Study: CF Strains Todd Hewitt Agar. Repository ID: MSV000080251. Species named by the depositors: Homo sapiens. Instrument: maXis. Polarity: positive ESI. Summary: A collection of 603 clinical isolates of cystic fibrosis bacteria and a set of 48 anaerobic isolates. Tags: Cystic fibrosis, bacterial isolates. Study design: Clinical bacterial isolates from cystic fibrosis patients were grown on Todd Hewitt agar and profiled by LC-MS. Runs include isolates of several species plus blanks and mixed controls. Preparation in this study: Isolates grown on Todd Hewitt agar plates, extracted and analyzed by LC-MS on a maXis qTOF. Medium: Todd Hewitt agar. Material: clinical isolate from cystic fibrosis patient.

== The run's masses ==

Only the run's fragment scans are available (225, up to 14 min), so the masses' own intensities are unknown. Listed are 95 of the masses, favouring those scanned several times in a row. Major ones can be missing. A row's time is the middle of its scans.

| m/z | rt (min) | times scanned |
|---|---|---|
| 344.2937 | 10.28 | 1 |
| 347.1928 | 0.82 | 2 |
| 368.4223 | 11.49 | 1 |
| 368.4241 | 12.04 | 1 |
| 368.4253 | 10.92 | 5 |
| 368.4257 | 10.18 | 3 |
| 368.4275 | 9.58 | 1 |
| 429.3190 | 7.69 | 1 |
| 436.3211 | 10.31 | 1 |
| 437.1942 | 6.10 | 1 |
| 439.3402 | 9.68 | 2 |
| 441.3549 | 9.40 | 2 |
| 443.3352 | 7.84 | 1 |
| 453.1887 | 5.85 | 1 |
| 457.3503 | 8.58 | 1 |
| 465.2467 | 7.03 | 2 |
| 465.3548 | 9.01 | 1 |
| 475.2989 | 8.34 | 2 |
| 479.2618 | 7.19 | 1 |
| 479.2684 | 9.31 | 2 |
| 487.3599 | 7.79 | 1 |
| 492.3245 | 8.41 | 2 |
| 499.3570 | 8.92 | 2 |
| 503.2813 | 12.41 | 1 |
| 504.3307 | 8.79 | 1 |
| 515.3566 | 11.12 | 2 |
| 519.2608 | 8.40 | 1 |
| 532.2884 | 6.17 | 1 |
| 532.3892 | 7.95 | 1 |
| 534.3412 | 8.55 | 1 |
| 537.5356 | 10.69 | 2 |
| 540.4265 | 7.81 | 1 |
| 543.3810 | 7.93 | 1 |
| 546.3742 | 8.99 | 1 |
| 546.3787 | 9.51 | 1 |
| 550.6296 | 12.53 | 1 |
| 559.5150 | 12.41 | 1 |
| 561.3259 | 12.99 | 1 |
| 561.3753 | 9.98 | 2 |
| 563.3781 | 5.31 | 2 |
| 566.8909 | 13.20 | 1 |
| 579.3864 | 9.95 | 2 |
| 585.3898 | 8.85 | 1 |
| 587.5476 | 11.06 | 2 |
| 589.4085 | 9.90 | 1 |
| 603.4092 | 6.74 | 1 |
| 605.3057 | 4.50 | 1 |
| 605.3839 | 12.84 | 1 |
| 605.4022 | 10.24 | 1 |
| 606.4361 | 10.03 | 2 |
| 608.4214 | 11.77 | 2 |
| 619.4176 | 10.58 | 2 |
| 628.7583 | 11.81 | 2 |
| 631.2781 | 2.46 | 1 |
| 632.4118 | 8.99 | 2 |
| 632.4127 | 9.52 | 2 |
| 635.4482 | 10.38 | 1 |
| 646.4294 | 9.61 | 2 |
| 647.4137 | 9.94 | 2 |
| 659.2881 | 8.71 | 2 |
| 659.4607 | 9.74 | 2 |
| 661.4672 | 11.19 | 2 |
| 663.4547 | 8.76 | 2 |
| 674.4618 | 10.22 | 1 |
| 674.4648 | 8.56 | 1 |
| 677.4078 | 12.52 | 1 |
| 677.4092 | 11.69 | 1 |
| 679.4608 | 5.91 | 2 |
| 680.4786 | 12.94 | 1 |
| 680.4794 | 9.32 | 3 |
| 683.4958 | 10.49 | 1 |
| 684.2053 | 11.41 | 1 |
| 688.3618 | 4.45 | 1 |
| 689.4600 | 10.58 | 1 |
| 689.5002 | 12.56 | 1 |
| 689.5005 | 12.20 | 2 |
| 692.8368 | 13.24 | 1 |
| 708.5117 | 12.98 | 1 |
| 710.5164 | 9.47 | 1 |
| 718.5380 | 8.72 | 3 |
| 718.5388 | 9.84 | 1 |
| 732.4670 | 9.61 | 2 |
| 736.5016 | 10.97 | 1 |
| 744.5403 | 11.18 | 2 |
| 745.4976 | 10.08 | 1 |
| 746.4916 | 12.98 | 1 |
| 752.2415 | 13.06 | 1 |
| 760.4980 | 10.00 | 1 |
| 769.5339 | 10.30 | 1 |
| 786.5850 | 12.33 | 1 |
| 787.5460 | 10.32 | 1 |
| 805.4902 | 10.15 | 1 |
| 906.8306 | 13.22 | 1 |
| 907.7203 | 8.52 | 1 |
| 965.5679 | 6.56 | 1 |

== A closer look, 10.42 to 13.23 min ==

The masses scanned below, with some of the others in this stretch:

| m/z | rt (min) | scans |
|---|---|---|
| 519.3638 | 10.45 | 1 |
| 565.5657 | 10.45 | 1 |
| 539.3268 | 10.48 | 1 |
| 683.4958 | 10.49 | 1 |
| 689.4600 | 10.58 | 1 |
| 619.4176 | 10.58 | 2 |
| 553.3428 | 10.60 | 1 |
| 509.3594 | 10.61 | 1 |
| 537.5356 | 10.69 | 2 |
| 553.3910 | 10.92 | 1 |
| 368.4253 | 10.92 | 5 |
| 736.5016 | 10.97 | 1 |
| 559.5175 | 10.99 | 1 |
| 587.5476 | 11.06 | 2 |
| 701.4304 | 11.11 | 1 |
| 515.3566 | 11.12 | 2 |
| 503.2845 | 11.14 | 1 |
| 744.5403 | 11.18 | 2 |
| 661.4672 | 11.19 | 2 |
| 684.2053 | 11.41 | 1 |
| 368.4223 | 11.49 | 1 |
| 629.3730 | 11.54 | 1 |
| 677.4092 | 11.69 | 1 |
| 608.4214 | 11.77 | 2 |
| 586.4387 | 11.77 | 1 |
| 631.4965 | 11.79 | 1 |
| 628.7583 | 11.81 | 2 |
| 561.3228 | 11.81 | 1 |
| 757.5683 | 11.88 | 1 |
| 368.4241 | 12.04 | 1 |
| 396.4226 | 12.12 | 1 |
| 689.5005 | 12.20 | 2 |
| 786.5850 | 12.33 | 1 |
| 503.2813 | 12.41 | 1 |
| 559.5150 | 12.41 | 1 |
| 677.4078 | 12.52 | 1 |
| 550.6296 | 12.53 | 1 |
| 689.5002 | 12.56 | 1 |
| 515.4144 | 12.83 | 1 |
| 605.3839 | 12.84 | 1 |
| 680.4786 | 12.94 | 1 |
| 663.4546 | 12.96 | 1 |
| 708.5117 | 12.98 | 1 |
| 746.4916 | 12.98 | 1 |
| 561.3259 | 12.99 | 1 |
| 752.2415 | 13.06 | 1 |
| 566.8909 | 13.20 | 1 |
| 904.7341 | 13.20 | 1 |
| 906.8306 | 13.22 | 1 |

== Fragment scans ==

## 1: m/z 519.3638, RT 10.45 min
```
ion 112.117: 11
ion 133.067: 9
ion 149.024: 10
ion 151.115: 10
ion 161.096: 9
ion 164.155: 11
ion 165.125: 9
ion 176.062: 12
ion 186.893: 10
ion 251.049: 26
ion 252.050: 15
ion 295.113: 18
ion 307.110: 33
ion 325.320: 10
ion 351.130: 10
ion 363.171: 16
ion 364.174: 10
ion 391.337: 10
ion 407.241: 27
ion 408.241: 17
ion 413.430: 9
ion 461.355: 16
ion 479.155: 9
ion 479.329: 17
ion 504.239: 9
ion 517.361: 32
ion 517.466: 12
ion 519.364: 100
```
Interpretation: Unknown.

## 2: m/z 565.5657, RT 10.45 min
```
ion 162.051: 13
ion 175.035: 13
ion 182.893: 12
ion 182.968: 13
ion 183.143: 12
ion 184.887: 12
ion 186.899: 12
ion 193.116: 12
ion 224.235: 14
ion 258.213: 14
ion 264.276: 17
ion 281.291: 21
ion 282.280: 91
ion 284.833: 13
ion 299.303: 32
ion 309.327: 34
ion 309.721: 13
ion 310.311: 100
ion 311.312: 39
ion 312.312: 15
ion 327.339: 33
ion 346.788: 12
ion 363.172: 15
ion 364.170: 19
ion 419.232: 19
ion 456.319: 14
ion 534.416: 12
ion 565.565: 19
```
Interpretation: Ion formula probably C36H73N2O2+. Some main peaks are unassigned, so the spectrum may be mixed.

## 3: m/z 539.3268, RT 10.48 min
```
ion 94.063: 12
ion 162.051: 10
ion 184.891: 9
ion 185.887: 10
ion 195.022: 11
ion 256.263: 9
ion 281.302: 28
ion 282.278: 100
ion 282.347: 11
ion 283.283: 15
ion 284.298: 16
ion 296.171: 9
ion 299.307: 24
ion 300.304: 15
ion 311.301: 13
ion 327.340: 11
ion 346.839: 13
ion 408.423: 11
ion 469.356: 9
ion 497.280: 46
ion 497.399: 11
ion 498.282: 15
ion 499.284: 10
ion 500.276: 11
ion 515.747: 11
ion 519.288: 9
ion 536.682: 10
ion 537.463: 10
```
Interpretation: Ion formula probably C31H49NaO4P+. This ion alone may not settle the call. Some main peaks are unassigned, so the spectrum may be mixed.

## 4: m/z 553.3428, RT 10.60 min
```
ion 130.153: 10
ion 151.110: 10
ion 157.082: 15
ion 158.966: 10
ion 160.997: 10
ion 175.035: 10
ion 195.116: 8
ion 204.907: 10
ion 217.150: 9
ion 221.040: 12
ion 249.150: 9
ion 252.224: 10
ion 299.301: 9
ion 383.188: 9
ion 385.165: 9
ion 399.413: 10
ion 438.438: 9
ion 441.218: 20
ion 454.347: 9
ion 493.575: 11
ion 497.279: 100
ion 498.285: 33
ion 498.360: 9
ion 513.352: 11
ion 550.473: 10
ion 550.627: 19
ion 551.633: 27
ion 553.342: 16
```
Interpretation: Losses from the precursor: C4H8 to 497.279.

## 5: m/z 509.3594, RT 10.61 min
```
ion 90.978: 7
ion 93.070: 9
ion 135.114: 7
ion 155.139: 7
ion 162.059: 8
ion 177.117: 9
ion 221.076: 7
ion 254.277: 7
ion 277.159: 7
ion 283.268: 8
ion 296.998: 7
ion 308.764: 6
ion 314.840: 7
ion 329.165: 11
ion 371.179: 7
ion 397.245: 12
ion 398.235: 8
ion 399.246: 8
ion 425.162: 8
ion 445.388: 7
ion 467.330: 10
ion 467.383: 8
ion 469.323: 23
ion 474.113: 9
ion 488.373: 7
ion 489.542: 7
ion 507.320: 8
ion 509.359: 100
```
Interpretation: By mass alone: 93.070 C7H9+.

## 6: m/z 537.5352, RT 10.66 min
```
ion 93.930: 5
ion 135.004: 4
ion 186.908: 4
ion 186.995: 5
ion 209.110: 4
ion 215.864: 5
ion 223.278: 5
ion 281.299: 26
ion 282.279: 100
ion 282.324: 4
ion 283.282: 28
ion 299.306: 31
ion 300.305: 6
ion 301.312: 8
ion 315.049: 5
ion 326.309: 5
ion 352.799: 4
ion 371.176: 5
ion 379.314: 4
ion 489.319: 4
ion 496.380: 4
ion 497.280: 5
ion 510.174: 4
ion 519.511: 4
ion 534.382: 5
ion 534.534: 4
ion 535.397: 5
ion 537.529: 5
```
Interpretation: Ion formula probably C34H69N2O2+. This scan alone may not settle the call. Confidence 0.82.
Annotated peaks:
- 537.529 C34H69N2O2+ precursor
- 299.306 C18H39N2O+
- 282.279 C18H36NO+
Structure candidates for C34H68N2O2 [M+H]+, most likely first:
- N-[2-(hexadecanoylamino)ethyl]hexadecanamide, CCCCCCCCCCCCCCCC(=O)NCCNC(=O)CCCCCCCCCCCCCCC 0.21
- 2-hexyl-N-[2-(2-hexyldecanoylamino)ethyl]decanamide, CCCCCCCCC(CCCCCC)C(=O)NCCNC(=O)C(CCCCCC)CCCCCCCC 0.04
- something else 0.75

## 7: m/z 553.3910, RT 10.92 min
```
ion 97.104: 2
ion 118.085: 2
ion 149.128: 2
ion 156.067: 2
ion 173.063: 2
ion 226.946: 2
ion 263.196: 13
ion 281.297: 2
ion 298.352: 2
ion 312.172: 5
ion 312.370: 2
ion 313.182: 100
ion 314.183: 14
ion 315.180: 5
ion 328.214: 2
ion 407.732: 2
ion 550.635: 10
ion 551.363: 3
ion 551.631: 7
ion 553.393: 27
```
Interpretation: Ion formula probably C30H58NaO5S+. Confidence 0.71.
Annotated peaks:
- 553.393 C30H58NaO5S+ precursor
- 263.196 C15H28NaO2+
Structure candidates for C30H58O5S [M+Na]+, most likely first:
- Didodecyl 3,3'-sulphinylbispropionate, CCCCCCCCCCCCOC(=O)CC[S+]([O-])CCC(=O)OCCCCCCCCCCCC 0.37
- something else 0.63

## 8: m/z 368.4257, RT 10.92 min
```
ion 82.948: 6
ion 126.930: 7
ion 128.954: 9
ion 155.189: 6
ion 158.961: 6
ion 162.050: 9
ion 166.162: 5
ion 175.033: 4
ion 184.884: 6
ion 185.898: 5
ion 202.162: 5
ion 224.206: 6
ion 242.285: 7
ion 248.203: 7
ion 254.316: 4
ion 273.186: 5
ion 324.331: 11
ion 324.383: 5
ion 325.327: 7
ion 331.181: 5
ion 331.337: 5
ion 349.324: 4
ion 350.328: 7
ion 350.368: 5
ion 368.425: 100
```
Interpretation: Ion formula probably C25H54N+. This scan alone may not settle the call.

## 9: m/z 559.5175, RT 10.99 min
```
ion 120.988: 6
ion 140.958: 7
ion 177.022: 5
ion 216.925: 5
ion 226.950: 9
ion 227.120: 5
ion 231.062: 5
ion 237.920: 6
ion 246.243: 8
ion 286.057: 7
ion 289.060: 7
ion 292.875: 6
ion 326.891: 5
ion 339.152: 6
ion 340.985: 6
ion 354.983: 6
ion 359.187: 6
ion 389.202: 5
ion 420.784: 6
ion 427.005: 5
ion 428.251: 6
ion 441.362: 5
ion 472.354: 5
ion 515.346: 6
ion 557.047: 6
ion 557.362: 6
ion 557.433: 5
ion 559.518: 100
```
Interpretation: Ion formula probably C34H68N2NaO2+. This ion alone may not settle the call.

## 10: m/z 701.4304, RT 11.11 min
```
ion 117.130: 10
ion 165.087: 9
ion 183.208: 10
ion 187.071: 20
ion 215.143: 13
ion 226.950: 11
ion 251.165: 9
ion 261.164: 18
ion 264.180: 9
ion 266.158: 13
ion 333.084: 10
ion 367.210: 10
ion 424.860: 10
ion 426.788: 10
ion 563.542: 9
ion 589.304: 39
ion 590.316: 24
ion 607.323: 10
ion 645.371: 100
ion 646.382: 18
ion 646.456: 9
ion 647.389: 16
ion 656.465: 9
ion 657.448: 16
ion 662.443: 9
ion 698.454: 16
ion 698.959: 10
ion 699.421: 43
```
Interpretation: Ion formula probably C40H61O10+. This scan alone may not settle the call. Some main peaks are unassigned, so the spectrum may be mixed.

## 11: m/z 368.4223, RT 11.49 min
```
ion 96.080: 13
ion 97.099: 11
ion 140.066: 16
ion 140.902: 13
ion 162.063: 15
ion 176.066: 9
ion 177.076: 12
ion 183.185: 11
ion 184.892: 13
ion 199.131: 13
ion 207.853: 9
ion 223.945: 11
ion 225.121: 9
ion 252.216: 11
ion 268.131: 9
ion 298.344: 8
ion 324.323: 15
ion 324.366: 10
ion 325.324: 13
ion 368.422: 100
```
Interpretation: Ion formula probably C25H54N+. This scan alone may not settle the call. Some main peaks are unassigned, so the spectrum may be mixed.

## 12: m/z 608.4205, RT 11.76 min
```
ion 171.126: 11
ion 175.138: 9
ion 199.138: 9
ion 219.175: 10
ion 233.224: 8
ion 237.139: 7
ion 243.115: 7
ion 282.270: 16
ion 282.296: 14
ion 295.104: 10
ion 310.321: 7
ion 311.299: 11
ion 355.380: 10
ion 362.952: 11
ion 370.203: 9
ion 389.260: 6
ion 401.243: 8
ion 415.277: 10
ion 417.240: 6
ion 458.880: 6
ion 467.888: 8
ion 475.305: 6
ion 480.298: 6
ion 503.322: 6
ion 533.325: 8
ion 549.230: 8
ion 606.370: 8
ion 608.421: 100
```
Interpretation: Ion formula probably C38H55N3NaO2+. This ion alone may not settle the call.

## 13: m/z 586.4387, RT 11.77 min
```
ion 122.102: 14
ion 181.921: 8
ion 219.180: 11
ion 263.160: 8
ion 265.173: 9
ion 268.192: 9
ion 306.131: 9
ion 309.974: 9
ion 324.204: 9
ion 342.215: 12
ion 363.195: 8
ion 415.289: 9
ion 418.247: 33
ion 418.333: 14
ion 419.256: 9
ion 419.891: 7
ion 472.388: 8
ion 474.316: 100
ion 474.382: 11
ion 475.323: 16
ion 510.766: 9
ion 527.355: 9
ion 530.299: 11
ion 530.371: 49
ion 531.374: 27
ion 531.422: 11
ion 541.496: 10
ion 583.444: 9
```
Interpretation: Ion formula probably C38H56N3O2+. This scan alone may not settle the call.

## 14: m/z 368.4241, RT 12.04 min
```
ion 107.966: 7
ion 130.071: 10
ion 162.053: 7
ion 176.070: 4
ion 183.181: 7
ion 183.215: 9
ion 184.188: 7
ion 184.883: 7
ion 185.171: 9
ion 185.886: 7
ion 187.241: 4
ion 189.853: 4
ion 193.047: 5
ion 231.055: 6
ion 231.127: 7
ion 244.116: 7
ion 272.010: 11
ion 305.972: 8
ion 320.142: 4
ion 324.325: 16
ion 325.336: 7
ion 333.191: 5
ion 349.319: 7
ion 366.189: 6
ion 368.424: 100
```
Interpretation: Ion formula probably C25H54N+. This scan alone may not settle the call.

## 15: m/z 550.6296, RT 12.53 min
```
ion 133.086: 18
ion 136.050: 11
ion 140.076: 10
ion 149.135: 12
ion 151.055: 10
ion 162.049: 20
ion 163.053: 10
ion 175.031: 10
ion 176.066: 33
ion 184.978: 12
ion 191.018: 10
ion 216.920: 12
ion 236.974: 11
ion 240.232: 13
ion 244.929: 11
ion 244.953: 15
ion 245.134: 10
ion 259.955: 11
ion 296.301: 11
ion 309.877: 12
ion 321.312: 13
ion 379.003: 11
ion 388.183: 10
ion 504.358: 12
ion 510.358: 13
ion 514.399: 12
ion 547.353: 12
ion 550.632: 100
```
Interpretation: Ion formula probably C38H80N+. This scan alone may not settle the call. Some main peaks are unassigned, so the spectrum may be mixed.

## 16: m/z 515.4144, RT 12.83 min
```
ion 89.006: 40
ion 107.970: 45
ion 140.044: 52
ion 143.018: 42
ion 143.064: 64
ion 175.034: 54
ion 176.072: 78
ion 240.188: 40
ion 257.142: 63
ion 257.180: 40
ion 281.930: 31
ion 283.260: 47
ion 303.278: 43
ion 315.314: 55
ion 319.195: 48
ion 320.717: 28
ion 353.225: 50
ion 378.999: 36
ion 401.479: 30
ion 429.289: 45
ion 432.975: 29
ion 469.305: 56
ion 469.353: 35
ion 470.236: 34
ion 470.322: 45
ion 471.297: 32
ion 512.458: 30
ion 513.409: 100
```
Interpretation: Ion formula probably C30H59O4S+. This scan alone may not settle the call. Some main peaks are unassigned, so the spectrum may be mixed.

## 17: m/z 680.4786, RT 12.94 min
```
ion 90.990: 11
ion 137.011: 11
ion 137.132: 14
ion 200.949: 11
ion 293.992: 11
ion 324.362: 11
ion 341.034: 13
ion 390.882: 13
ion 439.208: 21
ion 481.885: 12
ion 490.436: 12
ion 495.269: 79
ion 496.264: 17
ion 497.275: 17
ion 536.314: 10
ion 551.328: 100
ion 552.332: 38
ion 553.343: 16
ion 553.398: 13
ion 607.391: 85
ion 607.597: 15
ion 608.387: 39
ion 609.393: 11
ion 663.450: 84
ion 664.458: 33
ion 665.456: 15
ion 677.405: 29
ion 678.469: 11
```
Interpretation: Ion formula probably C42H67NO4P+. Confidence 0.86.
Annotated peaks:
- 663.450 C42H64O4P+ (NH3 lost)
- 608.387 C37H55NO4P+ (C5H12 lost)
- 607.391 C38H56O4P+ (C4H11N lost)
- 553.343 C34H50O4P+
- 551.328 C34H48O4P+
- 496.264 C29H39NO4P+
- 324.362 C22H46N+
- 137.132 C10H17+

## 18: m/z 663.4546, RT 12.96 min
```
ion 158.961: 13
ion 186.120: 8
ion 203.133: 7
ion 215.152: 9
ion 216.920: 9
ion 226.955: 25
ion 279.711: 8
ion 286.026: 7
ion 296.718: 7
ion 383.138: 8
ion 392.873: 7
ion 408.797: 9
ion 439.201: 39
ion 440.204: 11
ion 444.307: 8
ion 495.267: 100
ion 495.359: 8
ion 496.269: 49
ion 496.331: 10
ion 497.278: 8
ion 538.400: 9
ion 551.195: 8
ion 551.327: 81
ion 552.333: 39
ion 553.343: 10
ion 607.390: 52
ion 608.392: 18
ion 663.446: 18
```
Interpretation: Tentative: Tris(2,4-di-tert-butylphenyl)phosphate (C42H63O4P, [M+H]+), c1(C(C)(C)C)cc(C(C)(C)C)ccc1OP(=O)(Oc1ccc(C(C)(C)C)cc1C(C)(C)C)Oc1ccc(C(C)(C)C)cc1C(C)(C)C, or a close isomer.
Annotated peaks:
- 663.446 C42H64O4P+ precursor
- 607.390 C38H56O4P+ (C4H8 lost)
- 551.327 C34H48O4P+
- 497.278 C30H42O4P+
- 495.267 C30H40O4P+
- 439.201 C26H32O4P+
- 383.138 C22H24O4P+

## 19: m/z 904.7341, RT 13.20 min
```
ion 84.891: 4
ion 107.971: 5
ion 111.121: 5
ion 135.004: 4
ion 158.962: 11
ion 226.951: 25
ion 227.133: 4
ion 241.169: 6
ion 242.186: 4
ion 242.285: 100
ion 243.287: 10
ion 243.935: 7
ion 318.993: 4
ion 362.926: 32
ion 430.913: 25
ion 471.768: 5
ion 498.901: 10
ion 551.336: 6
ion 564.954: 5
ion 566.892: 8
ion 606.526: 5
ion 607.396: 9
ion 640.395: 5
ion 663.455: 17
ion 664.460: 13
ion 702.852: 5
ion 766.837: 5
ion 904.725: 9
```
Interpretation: Ion formula probably C58H98NO6+. This scan alone may not settle the call. Confidence 0.76.
Annotated peaks:
- 664.460 C41H62NO6+
- 663.455 C42H63O6+
- 607.396 C38H55O6+
- 606.526 C41H68NO2+
- 551.336 C34H47O6+
- 242.285 C16H36N+

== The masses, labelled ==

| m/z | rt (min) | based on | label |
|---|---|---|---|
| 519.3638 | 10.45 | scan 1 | not assigned |
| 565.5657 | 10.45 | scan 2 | tentatively C36H73N2O2+ (the spectrum may be mixed) |
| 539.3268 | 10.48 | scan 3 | tentatively C31H49NaO4P+ (the spectrum may be mixed) |
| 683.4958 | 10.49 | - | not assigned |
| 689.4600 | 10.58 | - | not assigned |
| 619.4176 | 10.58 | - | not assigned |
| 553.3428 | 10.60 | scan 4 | not assigned |
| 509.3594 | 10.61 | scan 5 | not assigned |
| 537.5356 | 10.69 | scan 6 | tentatively C34H69N2O2+ |
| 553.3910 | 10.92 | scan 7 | tentatively C30H58NaO5S+ |
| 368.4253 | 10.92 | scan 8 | tentatively C25H54N+ |
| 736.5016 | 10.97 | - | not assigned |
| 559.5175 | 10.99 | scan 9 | tentatively C34H68N2NaO2+ |
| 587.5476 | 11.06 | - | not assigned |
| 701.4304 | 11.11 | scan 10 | tentatively C40H61O10+ (the spectrum may be mixed) |
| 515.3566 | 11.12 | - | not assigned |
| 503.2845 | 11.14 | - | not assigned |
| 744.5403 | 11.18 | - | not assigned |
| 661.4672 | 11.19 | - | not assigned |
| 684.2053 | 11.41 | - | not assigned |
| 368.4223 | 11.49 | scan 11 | tentatively C25H54N+ (the spectrum may be mixed) |
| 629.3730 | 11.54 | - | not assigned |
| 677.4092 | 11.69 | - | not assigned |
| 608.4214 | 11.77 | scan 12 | tentatively C38H55N3NaO2+ |
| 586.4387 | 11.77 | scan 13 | tentatively C38H56N3O2+ |
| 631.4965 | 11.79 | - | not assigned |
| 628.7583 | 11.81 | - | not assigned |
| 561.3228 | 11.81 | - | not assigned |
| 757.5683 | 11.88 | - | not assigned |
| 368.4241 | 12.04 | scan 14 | tentatively C25H54N+ |
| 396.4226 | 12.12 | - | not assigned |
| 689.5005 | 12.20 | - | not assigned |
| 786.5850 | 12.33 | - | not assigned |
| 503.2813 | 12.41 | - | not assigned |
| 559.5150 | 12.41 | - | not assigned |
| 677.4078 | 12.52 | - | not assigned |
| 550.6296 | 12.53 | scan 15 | tentatively C38H80N+ (the spectrum may be mixed) |
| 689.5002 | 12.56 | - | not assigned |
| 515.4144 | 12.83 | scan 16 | tentatively C30H59O4S+ (the spectrum may be mixed) |
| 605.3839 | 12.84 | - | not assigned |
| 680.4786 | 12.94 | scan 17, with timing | probably [M+NH4]+ of the molecule that gives 663.4546 (tentatively Tris(2,4-di-tert-butylphenyl)phosphate or an isomer), usually a lab contaminant |
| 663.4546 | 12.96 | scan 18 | tentatively Tris(2,4-di-tert-butylphenyl)phosphate or an isomer, C42H63O4P [M+H]+, usually a lab contaminant |
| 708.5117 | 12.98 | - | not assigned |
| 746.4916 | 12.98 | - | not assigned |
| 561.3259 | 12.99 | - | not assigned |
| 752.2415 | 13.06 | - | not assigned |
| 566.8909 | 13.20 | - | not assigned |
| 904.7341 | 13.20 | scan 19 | tentatively C58H98NO6+ |
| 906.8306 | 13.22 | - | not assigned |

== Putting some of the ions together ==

- At 12.96 min, 2 masses probably come from one molecule, tentatively Tris(2,4-di-tert-butylphenyl)phosphate or an isomer (C42H63O4P), usually a lab contaminant: 663.4546 [M+H]+ and 680.4786 [M+NH4]+.